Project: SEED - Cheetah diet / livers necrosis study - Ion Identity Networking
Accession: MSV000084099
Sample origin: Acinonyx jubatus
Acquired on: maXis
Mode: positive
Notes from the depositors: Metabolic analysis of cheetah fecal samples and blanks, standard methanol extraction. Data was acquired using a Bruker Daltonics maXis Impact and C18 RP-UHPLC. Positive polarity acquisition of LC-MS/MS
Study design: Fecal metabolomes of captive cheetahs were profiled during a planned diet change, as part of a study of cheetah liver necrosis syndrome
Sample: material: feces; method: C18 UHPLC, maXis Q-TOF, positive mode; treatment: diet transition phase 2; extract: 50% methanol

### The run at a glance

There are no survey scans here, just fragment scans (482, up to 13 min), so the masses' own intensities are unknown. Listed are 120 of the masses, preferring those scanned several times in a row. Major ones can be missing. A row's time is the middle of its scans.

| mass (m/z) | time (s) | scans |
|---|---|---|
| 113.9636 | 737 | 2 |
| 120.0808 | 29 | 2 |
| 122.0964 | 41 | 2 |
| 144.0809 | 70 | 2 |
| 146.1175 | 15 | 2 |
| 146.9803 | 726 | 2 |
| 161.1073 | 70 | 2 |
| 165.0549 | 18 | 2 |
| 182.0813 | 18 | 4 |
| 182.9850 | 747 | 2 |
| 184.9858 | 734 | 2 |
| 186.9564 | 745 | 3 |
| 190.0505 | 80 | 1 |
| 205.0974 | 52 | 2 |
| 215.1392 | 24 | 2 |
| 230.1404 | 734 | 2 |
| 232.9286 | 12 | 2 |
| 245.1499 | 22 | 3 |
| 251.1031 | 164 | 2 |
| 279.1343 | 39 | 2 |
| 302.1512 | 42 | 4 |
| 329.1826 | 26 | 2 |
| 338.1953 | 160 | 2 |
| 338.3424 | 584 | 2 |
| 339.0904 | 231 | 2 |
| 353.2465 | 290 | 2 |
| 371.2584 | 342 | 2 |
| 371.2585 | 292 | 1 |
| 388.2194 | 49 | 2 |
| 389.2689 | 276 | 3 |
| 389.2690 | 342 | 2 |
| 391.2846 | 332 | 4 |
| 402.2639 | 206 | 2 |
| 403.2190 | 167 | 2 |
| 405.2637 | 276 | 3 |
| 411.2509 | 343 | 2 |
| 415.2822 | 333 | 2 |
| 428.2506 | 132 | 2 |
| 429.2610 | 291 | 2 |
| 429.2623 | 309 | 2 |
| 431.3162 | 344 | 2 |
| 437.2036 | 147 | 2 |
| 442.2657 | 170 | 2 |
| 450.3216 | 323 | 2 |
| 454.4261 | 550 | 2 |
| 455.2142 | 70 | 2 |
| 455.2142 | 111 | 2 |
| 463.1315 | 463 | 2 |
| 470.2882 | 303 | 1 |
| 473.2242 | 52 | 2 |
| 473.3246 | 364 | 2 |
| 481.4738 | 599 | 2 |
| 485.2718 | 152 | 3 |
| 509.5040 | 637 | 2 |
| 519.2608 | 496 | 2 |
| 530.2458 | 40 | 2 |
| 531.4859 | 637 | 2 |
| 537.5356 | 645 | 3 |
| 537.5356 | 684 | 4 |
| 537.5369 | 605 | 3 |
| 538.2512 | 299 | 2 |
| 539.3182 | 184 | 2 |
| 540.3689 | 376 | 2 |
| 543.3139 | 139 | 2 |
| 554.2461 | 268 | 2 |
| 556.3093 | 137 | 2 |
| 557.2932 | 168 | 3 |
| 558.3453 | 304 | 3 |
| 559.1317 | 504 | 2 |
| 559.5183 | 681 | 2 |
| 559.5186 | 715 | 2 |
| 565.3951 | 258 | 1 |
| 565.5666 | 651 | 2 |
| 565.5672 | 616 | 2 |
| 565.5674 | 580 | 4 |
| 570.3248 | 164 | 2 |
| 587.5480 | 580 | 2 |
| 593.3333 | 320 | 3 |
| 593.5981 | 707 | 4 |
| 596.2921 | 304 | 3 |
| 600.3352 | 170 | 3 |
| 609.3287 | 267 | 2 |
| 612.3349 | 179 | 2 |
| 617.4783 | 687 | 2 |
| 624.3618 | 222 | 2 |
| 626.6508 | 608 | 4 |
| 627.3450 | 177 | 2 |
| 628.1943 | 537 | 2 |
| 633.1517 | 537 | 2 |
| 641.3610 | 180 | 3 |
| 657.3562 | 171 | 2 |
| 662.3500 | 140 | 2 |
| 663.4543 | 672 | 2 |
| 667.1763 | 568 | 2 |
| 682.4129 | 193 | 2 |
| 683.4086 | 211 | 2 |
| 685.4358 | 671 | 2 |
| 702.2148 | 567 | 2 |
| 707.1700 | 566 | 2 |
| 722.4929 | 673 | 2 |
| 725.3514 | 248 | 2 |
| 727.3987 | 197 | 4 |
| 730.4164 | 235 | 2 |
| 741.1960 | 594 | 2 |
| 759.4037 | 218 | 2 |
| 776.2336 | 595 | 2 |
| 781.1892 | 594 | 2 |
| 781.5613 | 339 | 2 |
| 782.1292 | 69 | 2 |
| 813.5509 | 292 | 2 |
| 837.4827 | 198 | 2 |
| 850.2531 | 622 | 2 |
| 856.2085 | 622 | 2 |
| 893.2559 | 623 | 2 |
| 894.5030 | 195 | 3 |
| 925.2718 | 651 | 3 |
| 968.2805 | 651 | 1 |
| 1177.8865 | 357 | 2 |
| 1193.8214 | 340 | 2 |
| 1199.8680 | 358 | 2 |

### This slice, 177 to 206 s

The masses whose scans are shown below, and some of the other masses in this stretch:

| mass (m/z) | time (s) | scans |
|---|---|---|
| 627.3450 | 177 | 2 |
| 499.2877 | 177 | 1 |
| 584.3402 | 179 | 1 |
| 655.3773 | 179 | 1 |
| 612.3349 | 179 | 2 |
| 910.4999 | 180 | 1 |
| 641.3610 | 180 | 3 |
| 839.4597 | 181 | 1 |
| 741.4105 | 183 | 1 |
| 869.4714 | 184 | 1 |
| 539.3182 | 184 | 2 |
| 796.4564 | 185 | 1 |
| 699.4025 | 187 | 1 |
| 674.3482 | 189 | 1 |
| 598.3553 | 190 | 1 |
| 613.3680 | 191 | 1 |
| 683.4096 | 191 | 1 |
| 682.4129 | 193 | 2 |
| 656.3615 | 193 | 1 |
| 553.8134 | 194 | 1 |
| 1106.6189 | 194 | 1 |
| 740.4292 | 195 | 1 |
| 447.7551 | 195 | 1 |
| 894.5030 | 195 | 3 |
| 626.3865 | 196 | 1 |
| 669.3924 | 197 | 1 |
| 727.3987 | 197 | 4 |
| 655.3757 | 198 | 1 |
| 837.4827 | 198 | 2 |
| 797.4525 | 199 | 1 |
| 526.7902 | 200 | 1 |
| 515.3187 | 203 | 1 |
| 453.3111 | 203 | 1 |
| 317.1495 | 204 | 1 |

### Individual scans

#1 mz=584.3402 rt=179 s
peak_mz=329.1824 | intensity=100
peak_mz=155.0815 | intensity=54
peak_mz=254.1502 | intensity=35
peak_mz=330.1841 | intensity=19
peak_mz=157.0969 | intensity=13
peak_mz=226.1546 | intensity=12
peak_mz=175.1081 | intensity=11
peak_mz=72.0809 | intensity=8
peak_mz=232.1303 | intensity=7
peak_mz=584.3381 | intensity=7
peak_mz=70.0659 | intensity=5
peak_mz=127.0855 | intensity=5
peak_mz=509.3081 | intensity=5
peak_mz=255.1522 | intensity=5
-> Likely formula C26H45N7O8 ([M+H]+, ion C26H46N7O8+). Likely class: Polypeptides.
Peaks:
  70.0659 C4H8N+
  72.0809 C4H10N+
  155.0815 C7H11N2O2+
  157.0969 C7H13N2O2+
  175.1081 C7H15N2O3+
  226.1546 C11H20N3O2+
  254.1502 C12H20N3O3+
  329.1824 C14H25N4O5+
  509.3081 C24H41N6O6+ (loss of C2H5NO2)
  584.3381 precursor
Chance of each structure for C26H45N7O8 [M+H]+:
  CC(C)C(NC(=O)CNC(=O)C1CCCN1C(=O)C(NC(=O)C(NC(=O)CN)C(C)C)C(C)C)C(=O)NCC(=O)O (in silico): 0.15
  other: 0.85

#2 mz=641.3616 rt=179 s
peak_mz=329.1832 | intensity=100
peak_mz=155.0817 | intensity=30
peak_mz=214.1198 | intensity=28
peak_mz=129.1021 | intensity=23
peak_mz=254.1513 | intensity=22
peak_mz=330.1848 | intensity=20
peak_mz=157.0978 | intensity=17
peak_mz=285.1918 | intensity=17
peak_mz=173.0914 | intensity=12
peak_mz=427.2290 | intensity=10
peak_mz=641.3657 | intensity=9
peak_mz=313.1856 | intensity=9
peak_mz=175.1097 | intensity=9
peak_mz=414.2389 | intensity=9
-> [M+H]+ of C28H48N8O9; a weak lead is CC(C)C(NC(=O)CN)C(=O)NCC(=O)NC(C(=O)N1CCCC1C(=O)NCC(=O)NC(C(=O)NCC(=O)O)C(C)C)C(C)C or something close to it. Likely class: Polypeptides.
Peaks:
  129.1021 C6H13N2O+
  155.0817 C7H11N2O2+
  157.0978 C7H13N2O2+
  173.0914 C7H13N2O3+
  254.1513 C14H22O4+•
  285.1918 C13H25N4O3+
  313.1856 C13H29O8+
  414.2389 C23H32N3O4+
  427.2290 C18H31N6O6+
  641.3657 precursor

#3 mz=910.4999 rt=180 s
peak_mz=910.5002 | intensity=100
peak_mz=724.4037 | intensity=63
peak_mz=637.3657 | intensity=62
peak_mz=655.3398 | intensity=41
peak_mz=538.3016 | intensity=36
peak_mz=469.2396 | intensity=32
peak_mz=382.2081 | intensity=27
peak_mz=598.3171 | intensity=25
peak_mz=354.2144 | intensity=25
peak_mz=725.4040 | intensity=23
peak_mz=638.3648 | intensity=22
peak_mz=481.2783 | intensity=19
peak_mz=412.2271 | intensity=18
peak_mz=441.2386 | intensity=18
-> Not annotated.

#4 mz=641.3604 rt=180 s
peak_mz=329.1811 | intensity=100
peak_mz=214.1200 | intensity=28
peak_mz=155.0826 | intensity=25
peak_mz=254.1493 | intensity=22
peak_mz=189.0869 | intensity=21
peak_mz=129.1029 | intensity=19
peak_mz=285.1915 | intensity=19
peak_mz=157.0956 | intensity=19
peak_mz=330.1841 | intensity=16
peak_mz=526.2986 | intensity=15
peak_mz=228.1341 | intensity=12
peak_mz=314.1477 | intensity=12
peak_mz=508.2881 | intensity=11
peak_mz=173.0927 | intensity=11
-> [M+H]+ of C28H48N8O9; a weak lead is CC(C)C(NC(=O)CN)C(=O)NCC(=O)NC(C(=O)N1CCCC1C(=O)NCC(=O)NC(C(=O)NCC(=O)O)C(C)C)C(C)C or something close to it. Likely class: Polypeptides.
Peaks:
  129.1029 C6H13N2O+
  173.0927 C7H13N2O3+
  189.0869 C7H13N2O4+
  228.1341 C10H18N3O3+
  254.1493 C12H20N3O3+
  285.1915 C13H25N4O3+
  508.2881 C23H38N7O6+
  526.2986 C23H40N7O7+

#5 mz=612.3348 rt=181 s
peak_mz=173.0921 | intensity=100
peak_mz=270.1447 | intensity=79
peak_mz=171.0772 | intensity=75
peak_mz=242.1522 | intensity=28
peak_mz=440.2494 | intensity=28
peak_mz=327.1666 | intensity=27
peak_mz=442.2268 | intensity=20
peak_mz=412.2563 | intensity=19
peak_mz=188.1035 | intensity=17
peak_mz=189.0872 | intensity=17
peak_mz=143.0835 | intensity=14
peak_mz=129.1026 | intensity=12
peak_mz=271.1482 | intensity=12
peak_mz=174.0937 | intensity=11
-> Ion formula probably C27H46N7O9+. This ion alone may not settle the call.
Peaks:
  129.1026 C6H13N2O+
  171.0772 C7H11N2O3+
  173.0921 C7H13N2O3+
  188.1035 C7H14N3O3+
  189.0872 C7H13N2O4+
  270.1447 C12H20N3O4+
  327.1666 C14H23N4O5+
  412.2563 C19H34N5O5+
  440.2494 C20H34N5O6+
  442.2268 C14H32N7O9+

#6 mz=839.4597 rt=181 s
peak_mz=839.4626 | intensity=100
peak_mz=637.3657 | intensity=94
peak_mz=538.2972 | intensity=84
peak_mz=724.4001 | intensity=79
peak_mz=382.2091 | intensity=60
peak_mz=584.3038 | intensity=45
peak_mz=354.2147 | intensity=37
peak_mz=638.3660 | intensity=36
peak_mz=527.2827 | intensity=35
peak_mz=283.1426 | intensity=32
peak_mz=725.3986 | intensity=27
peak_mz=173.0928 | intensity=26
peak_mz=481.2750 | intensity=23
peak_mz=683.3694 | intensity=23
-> Low-mass fragments fit 173.0928 C7H13N2O3+.

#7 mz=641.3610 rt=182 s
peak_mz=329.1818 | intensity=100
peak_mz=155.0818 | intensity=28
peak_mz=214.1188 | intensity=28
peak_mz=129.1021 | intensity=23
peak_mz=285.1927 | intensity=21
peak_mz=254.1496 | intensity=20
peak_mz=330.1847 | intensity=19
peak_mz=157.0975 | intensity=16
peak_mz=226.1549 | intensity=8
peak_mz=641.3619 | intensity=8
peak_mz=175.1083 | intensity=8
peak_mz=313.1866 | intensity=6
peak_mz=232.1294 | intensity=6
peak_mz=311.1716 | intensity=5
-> [M+H]+ of C28H48N8O9; a weak lead is CC(C)C(NC(=O)CN)C(=O)NCC(=O)NC(C(=O)N1CCCC1C(=O)NCC(=O)NC(C(=O)NCC(=O)O)C(C)C)C(C)C or something close to it. Likely class: Polypeptides.
Peaks:
  129.1021 C6H13N2O+
  155.0818 C7H11N2O2+
  157.0975 C7H13N2O2+
  175.1083 C7H15N2O3+
  214.1188 C9H16N3O3+
  226.1549 C11H20N3O2+
  232.1294 C9H18N3O4+
  254.1496 C12H20N3O3+
  285.1927 C13H25N4O3+
  311.1716 C14H23N4O4+
  641.3619 precursor

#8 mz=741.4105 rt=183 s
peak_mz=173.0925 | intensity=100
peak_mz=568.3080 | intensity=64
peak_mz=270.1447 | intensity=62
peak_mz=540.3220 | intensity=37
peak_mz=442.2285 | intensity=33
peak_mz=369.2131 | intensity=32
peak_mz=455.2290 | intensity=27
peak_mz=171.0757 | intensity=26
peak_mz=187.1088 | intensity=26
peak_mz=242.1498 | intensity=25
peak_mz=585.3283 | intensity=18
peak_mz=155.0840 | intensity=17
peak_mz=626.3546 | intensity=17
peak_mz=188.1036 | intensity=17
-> Low-mass fragments fit 173.0925 C7H13N2O3+.

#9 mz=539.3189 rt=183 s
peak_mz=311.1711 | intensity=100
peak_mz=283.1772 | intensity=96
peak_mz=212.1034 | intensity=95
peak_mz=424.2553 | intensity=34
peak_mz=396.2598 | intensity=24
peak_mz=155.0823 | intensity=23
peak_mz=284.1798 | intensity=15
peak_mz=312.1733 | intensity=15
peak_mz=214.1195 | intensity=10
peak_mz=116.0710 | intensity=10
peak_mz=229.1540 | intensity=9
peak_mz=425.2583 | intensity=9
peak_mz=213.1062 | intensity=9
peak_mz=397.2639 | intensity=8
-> Ion formula probably C25H43N6O7+.
Peaks:
  116.0710 C5H10NO2+
  155.0823 C7H11N2O2+
  212.1034 C9H14N3O3+
  214.1195 C9H16N3O3+
  229.1540 C11H21N2O3+
  283.1772 C13H23N4O3+
  311.1711 C14H23N4O4+
  396.2598 C19H34N5O4+
  424.2553 C20H34N5O5+

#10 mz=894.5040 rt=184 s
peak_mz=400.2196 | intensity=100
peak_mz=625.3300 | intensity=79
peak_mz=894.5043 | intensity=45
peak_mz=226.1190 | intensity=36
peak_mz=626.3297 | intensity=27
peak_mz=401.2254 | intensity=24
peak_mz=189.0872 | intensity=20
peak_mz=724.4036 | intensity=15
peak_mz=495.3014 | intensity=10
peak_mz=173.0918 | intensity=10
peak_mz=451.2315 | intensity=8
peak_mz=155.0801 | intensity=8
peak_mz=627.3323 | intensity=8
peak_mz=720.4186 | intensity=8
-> Low-mass fragments fit 173.0918 C7H13N2O3+.

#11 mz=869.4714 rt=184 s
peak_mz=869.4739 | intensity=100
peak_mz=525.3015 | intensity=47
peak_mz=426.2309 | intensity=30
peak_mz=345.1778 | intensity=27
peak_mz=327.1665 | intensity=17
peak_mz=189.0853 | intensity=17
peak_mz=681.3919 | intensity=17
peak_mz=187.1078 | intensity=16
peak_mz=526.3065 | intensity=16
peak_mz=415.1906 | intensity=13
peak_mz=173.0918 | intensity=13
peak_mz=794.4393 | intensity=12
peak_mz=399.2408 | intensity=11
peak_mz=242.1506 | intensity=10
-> Mass differences fit C2H5NO2 to 794.4393. Low-mass fragments fit 173.0918 C7H13N2O3+.

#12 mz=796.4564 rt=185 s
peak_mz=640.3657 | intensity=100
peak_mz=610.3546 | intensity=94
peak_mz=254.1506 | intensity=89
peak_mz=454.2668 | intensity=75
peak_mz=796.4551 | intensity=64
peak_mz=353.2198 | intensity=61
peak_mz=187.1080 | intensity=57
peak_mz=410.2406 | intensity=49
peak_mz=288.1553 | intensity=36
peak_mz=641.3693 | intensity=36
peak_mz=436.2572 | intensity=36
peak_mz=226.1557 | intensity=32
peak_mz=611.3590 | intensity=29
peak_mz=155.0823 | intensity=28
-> Ion formula probably C36H62N9O11+.
Peaks:
  155.0823 C7H11N2O2+
  187.1080 C8H15N2O3+
  226.1557 C11H20N3O2+
  254.1506 C12H20N3O3+
  288.1553 C12H22N3O5+
  640.3657 C29H50N7O9+
  796.4551 precursor

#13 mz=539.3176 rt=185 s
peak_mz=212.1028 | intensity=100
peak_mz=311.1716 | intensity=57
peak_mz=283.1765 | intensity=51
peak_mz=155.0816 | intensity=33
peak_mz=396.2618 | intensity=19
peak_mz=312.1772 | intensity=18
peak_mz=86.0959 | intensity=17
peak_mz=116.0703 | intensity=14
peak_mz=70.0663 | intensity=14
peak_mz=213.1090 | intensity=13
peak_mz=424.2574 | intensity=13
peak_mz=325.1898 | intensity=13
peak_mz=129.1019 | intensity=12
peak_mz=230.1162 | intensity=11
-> Ion formula probably C25H43N6O7+.
Peaks:
  86.0959 C5H12N+
  116.0703 C5H10NO2+
  129.1019 C6H13N2O+
  155.0816 C7H11N2O2+
  212.1028 C9H14N3O3+
  230.1162 C12H14N4O+•
  283.1765 C13H23N4O3+
  311.1716 C14H23N4O4+
  325.1898 C17H27NO5+•
  396.2618 C19H34N5O4+

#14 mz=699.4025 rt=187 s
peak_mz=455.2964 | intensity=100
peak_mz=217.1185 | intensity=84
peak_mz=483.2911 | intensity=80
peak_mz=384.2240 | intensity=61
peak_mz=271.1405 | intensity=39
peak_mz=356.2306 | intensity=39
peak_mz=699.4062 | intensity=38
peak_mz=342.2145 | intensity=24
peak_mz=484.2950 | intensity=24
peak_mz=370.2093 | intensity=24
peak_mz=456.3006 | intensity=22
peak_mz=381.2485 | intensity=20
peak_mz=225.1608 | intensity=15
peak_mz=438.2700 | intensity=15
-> No annotation.

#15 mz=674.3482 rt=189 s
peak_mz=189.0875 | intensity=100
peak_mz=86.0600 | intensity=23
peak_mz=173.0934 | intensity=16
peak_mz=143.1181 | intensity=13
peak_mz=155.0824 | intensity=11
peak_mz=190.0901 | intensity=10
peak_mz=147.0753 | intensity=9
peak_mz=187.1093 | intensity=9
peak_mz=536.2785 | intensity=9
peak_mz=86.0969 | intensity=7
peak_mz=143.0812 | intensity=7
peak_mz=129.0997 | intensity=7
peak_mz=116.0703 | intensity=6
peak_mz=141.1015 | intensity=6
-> Low-mass fragments fit 143.1181 C7H15N2O+, 143.0812 C6H11N2O2+, 116.0703 C5H10NO2+, 86.0969 C5H12N+, 86.0600 C4H8NO+.

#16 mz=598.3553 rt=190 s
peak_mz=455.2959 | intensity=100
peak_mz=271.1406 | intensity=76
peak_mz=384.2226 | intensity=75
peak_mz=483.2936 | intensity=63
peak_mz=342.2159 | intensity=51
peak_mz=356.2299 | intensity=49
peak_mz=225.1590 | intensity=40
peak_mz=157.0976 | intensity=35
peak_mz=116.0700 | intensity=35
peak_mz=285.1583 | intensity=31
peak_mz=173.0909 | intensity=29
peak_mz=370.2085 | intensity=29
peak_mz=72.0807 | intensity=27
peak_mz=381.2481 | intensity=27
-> Likely formula C27H47N7O8 ([M+H]+, ion C27H48N7O8+). Likely class: Polypeptides.
Peaks:
  72.0807 C4H10N+
  116.0700 C5H10NO2+
  157.0976 C7H13N2O2+
  271.1406 C11H19N4O4+
  356.2299 C16H30N5O4+
  370.2085 C16H28N5O5+
  381.2481 C18H37O8+
  483.2936 C22H39N6O6+

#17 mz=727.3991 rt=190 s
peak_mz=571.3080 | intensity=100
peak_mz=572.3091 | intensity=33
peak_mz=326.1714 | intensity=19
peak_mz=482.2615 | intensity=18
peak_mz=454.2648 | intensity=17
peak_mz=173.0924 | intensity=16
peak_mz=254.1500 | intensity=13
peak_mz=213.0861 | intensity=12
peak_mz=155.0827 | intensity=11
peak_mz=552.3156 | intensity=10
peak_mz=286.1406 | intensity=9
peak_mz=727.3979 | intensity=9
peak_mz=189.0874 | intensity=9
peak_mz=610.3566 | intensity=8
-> Low-mass fragments fit 173.0924 C7H13N2O3+.

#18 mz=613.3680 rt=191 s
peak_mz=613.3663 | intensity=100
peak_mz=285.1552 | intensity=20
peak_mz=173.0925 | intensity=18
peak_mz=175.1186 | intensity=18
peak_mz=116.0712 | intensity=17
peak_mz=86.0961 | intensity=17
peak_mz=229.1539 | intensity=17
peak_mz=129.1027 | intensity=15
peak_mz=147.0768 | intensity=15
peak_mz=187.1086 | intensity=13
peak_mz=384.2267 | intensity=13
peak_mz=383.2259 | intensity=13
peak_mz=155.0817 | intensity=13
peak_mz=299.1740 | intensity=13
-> Likely formula C27H48N8O8 ([M+H]+, ion C27H49N8O8+). A better scan would help confirm this.
Peaks:
  86.0961 C5H12N+
  116.0712 C5H10NO2+
  129.1027 C6H13N2O+
  147.0768 C5H11N2O3+
  155.0817 C7H11N2O2+
  173.0925 C7H13N2O3+
  175.1186 C6H15N4O2+
  187.1086 C8H15N2O3+
  229.1539 C11H21N2O3+
  383.2259 C13H31N6O7+
  384.2267 C19H32N2O6+•
  613.3663 precursor

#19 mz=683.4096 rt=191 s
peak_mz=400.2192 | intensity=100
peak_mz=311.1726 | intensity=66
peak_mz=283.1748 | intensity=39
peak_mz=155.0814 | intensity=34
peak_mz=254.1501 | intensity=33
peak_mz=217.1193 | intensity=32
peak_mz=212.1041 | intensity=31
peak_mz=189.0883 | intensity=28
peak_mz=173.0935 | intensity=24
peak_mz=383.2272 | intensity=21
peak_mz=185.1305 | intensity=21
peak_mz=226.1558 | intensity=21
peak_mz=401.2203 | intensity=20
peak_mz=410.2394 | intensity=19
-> Low-mass fragments fit 155.0814 C7H11N2O2+.

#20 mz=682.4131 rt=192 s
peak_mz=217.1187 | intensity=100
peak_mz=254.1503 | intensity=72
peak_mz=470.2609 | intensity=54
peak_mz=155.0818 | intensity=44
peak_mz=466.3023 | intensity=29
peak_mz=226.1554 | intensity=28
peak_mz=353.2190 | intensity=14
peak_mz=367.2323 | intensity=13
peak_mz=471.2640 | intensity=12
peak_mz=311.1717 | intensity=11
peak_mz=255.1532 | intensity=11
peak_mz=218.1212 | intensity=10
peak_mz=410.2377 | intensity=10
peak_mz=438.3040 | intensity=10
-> Ion formula probably C32H56N7O9+.
Peaks:
  155.0818 C7H11N2O2+
  217.1187 C9H17N2O4+
  226.1554 C11H20N3O2+
  254.1503 C12H20N3O3+
  311.1717 C14H23N4O4+
  353.2190 C17H29N4O4+
  367.2323 C17H35O8+
  438.3040 C17H40N7O6+
  470.2609 C21H36N5O7+

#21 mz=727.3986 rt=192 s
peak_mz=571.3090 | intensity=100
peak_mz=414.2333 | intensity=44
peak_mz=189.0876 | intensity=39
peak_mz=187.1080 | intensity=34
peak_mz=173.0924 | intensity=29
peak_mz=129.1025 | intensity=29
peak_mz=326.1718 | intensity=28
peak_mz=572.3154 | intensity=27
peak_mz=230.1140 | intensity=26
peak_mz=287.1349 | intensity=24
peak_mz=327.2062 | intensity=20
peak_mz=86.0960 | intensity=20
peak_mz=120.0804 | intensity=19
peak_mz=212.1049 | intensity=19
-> Low-mass fragments fit 173.0924 C7H13N2O3+, 129.1025 C6H13N2O+, 120.0804 C8H10N+, 86.0960 C5H12N+.

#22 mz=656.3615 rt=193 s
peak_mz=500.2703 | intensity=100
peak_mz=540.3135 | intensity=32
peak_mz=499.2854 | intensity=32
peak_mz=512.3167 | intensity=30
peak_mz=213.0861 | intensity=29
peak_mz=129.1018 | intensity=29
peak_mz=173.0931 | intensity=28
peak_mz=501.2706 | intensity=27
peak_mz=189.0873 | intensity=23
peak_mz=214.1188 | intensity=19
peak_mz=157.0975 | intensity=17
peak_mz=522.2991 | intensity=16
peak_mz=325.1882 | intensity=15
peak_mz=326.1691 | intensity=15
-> Low-mass fragments fit 157.0975 C7H13N2O2+.

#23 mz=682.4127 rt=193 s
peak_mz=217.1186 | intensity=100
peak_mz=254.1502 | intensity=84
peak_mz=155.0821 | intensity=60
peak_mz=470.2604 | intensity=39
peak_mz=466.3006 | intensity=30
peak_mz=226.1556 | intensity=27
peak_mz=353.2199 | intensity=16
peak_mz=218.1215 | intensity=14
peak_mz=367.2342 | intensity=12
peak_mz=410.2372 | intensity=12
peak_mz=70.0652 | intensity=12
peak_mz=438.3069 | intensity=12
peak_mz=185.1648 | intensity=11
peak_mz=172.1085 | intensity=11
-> Ion formula probably C32H56N7O9+.
Peaks:
  70.0652 C4H8N+
  155.0821 C7H11N2O2+
  172.1085 C7H14N3O2+
  185.1648 C10H21N2O+
  217.1186 C9H17N2O4+
  226.1556 C11H20N3O2+
  254.1502 C12H20N3O3+
  410.2372 C14H32N7O7+
  466.3006 C22H44NO9+
  470.2604 C21H36N5O7+

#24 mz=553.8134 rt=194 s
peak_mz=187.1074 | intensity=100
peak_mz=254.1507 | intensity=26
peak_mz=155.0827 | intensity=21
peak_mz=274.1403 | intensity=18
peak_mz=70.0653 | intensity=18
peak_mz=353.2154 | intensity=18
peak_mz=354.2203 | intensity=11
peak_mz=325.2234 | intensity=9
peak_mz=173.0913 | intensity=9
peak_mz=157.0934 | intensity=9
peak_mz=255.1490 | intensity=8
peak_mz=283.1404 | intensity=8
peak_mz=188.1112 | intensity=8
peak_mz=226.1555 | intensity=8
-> Low-mass fragments fit 70.0653 C4H8N+.

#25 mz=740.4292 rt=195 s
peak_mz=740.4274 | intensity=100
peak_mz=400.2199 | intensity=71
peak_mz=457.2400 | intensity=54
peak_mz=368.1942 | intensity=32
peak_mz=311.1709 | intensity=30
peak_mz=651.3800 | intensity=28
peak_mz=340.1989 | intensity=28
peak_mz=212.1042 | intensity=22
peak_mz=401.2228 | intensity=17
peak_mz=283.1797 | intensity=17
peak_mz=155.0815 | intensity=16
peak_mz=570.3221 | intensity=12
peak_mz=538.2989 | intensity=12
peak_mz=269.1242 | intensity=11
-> Low-mass fragments fit 155.0815 C7H11N2O2+.

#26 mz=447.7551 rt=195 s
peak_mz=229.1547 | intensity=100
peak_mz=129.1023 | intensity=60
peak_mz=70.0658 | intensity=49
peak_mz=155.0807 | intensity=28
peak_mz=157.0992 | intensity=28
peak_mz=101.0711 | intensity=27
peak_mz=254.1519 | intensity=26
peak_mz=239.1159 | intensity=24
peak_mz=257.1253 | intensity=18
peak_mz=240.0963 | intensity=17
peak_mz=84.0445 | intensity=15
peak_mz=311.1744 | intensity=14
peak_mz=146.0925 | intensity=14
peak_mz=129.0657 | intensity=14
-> Low-mass fragments fit 146.0925 C5H12N3O2+, 129.1023 C6H13N2O+, 129.0657 C5H9N2O2+, 101.0711 C4H9N2O+, 84.0445 C4H6NO+.

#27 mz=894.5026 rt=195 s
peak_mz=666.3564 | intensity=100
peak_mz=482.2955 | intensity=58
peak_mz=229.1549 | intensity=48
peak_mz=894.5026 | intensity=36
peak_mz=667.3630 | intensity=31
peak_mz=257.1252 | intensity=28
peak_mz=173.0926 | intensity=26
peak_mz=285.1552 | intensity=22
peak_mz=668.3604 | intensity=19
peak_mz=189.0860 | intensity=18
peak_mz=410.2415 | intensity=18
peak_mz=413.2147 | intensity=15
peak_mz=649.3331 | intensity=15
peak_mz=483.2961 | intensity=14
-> Low-mass fragments fit 173.0926 C7H13N2O3+.

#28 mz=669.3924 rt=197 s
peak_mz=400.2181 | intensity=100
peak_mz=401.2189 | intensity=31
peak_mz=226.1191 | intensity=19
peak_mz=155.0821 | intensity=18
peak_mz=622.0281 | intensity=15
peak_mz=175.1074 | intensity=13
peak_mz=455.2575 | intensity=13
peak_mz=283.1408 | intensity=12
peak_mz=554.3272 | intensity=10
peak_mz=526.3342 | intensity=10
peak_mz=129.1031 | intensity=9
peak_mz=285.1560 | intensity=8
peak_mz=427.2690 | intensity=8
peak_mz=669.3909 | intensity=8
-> Low-mass fragments fit 155.0821 C7H11N2O2+.

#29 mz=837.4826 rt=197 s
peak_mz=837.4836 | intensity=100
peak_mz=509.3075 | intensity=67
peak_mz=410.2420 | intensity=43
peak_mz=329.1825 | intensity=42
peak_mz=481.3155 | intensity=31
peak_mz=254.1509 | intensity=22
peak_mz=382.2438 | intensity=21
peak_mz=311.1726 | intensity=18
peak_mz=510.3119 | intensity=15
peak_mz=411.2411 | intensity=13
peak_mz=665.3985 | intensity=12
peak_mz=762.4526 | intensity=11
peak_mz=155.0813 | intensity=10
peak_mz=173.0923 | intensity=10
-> Likely formula C38H64N10O11 ([M+H]+, ion C38H65N10O11+). Likely class: Polypeptides.
Peaks:
  155.0813 C7H11N2O2+
  173.0923 C7H13N2O3+
  254.1509 C12H20N3O3+
  410.2420 C20H28N9O+
  665.3985 C31H53N8O8+
  762.4526 C36H60N9O9+ (loss of C2H5NO2)
  837.4836 precursor
Chance of each structure for C38H64N10O11 [M+H]+:
  CC(C)C(N)C(=O)N1CCCC1C(=O)NCC(=O)NC(C(=O)NCC(=O)NC(C(=O)N1CCCC1C(=O)NCC(=O)NC(C(=O)NCC(=O)O)C(C)C)C(C)C)C(C)C: 0.46
  other: 0.54

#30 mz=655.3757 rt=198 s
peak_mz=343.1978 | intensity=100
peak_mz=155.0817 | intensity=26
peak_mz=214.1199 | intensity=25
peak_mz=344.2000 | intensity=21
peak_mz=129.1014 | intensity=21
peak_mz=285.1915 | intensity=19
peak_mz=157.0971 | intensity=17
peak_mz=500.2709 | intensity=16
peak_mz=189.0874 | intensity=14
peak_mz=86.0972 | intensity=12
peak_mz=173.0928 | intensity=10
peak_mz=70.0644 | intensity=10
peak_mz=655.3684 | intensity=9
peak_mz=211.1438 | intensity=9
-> Low-mass fragments fit 173.0928 C7H13N2O3+, 157.0971 C7H13N2O2+, 155.0817 C7H11N2O2+.

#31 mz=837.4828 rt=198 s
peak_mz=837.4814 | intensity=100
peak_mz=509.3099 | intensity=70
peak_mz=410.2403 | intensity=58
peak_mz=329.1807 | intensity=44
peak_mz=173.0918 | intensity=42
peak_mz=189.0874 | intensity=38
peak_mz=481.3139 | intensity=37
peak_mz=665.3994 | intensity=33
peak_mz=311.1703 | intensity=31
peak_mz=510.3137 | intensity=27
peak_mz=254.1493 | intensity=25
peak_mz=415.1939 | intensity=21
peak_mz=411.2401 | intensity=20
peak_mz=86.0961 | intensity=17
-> Likely formula C38H64N10O11 ([M+H]+, ion C38H65N10O11+). Likely class: Polypeptides.
Peaks:
  86.0961 C5H12N+
  173.0918 C7H13N2O3+
  189.0874 C7H13N2O4+
  254.1493 C12H20N3O3+
  311.1703 C13H27O8+
  411.2401 C23H31N4O3+
  837.4814 precursor
Chance of each structure for C38H64N10O11 [M+H]+:
  CC(C)C(N)C(=O)N1CCCC1C(=O)NCC(=O)NC(C(=O)NCC(=O)NC(C(=O)N1CCCC1C(=O)NCC(=O)NC(C(=O)NCC(=O)O)C(C)C)C(C)C)C(C)C: 0.46
  other: 0.54

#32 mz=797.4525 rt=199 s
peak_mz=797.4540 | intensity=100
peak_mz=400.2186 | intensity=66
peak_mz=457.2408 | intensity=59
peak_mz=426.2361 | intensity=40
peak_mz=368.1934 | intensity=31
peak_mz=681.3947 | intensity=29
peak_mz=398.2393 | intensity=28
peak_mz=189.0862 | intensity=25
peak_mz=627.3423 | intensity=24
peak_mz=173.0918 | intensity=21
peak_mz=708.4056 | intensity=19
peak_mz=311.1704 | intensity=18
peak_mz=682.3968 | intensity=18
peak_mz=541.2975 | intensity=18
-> Low-mass fragments fit 173.0918 C7H13N2O3+.

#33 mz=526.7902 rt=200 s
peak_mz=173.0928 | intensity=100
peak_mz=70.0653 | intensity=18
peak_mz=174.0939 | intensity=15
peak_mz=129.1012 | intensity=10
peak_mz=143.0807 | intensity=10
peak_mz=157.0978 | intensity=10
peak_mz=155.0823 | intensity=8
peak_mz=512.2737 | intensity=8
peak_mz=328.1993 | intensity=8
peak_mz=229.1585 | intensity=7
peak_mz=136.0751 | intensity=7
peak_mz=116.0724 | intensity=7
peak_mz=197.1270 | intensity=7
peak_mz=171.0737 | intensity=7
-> Low-mass fragments fit 173.0928 C7H13N2O3+, 157.0978 C7H13N2O2+, 70.0653 C4H8N+.

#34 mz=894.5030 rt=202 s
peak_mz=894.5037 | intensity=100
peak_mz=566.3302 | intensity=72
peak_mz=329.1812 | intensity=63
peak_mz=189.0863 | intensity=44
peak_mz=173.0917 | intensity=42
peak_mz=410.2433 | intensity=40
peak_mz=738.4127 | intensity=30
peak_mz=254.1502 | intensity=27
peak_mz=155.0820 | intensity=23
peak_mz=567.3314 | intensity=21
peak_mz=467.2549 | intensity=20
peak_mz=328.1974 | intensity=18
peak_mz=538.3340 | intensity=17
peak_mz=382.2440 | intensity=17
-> Low-mass fragments fit 173.0917 C7H13N2O3+, 155.0820 C7H11N2O2+.

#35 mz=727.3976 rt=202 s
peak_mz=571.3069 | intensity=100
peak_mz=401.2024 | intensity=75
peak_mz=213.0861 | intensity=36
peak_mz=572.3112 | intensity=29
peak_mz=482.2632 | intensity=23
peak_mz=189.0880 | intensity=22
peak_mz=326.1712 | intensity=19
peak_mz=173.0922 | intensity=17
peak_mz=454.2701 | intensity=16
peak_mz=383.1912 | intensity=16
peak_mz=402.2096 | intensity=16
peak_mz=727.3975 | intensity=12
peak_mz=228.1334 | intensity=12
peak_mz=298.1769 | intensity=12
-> Low-mass fragments fit 173.0922 C7H13N2O3+.

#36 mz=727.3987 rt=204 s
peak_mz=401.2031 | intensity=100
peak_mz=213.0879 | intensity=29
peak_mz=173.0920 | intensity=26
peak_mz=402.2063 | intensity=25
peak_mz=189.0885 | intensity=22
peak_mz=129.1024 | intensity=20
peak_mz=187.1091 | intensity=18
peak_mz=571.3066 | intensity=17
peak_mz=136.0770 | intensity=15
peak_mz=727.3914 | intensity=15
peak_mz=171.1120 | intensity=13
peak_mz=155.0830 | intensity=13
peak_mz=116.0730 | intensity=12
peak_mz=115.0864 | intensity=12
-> Low-mass fragments fit 173.0920 C7H13N2O3+, 129.1024 C6H13N2O+, 115.0864 C5H11N2O+.

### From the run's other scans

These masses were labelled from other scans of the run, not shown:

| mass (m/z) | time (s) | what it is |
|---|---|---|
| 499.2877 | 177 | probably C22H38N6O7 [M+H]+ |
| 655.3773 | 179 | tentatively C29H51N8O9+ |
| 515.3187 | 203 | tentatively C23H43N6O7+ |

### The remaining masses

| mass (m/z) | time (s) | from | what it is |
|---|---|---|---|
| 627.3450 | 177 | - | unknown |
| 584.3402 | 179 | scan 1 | probably C26H45N7O8 [M+H]+ |
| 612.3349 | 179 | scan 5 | tentatively C27H46N7O9+ |
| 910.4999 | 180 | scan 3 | unknown |
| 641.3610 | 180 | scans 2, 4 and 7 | tentatively CC(C)C(NC(=O)CN)C(=O)NCC(=O)NC(C(=O)N1CCCC1C(=O)NCC(=O)NC(C(=O)NCC(=O)O)C(C)C)C(C)C or an isomer, C28H48N8O9 [M+H]+ |
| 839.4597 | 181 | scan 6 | unknown |
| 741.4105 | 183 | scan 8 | unknown |
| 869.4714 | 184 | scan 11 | unknown |
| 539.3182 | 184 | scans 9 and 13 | tentatively C25H43N6O7+ |
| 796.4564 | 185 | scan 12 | tentatively C36H62N9O11+ |
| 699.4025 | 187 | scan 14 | unknown |
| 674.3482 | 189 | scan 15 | unknown |
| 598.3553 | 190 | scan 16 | probably C27H47N7O8 [M+H]+ |
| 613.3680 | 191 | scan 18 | probably C27H48N8O8 [M+H]+ |
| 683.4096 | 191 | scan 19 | unknown |
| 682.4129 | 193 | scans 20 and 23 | tentatively C32H56N7O9+ |
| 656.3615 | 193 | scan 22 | unknown |
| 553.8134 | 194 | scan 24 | unknown |
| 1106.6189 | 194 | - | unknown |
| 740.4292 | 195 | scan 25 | unknown |
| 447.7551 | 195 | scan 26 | unknown |
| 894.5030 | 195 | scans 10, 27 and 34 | unknown |
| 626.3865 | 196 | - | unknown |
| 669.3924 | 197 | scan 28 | unknown |
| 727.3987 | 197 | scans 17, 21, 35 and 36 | unknown |
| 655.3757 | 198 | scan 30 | unknown |
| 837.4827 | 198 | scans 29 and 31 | probably C38H64N10O11 [M+H]+ |
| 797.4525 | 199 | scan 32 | unknown |
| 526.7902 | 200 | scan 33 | unknown |
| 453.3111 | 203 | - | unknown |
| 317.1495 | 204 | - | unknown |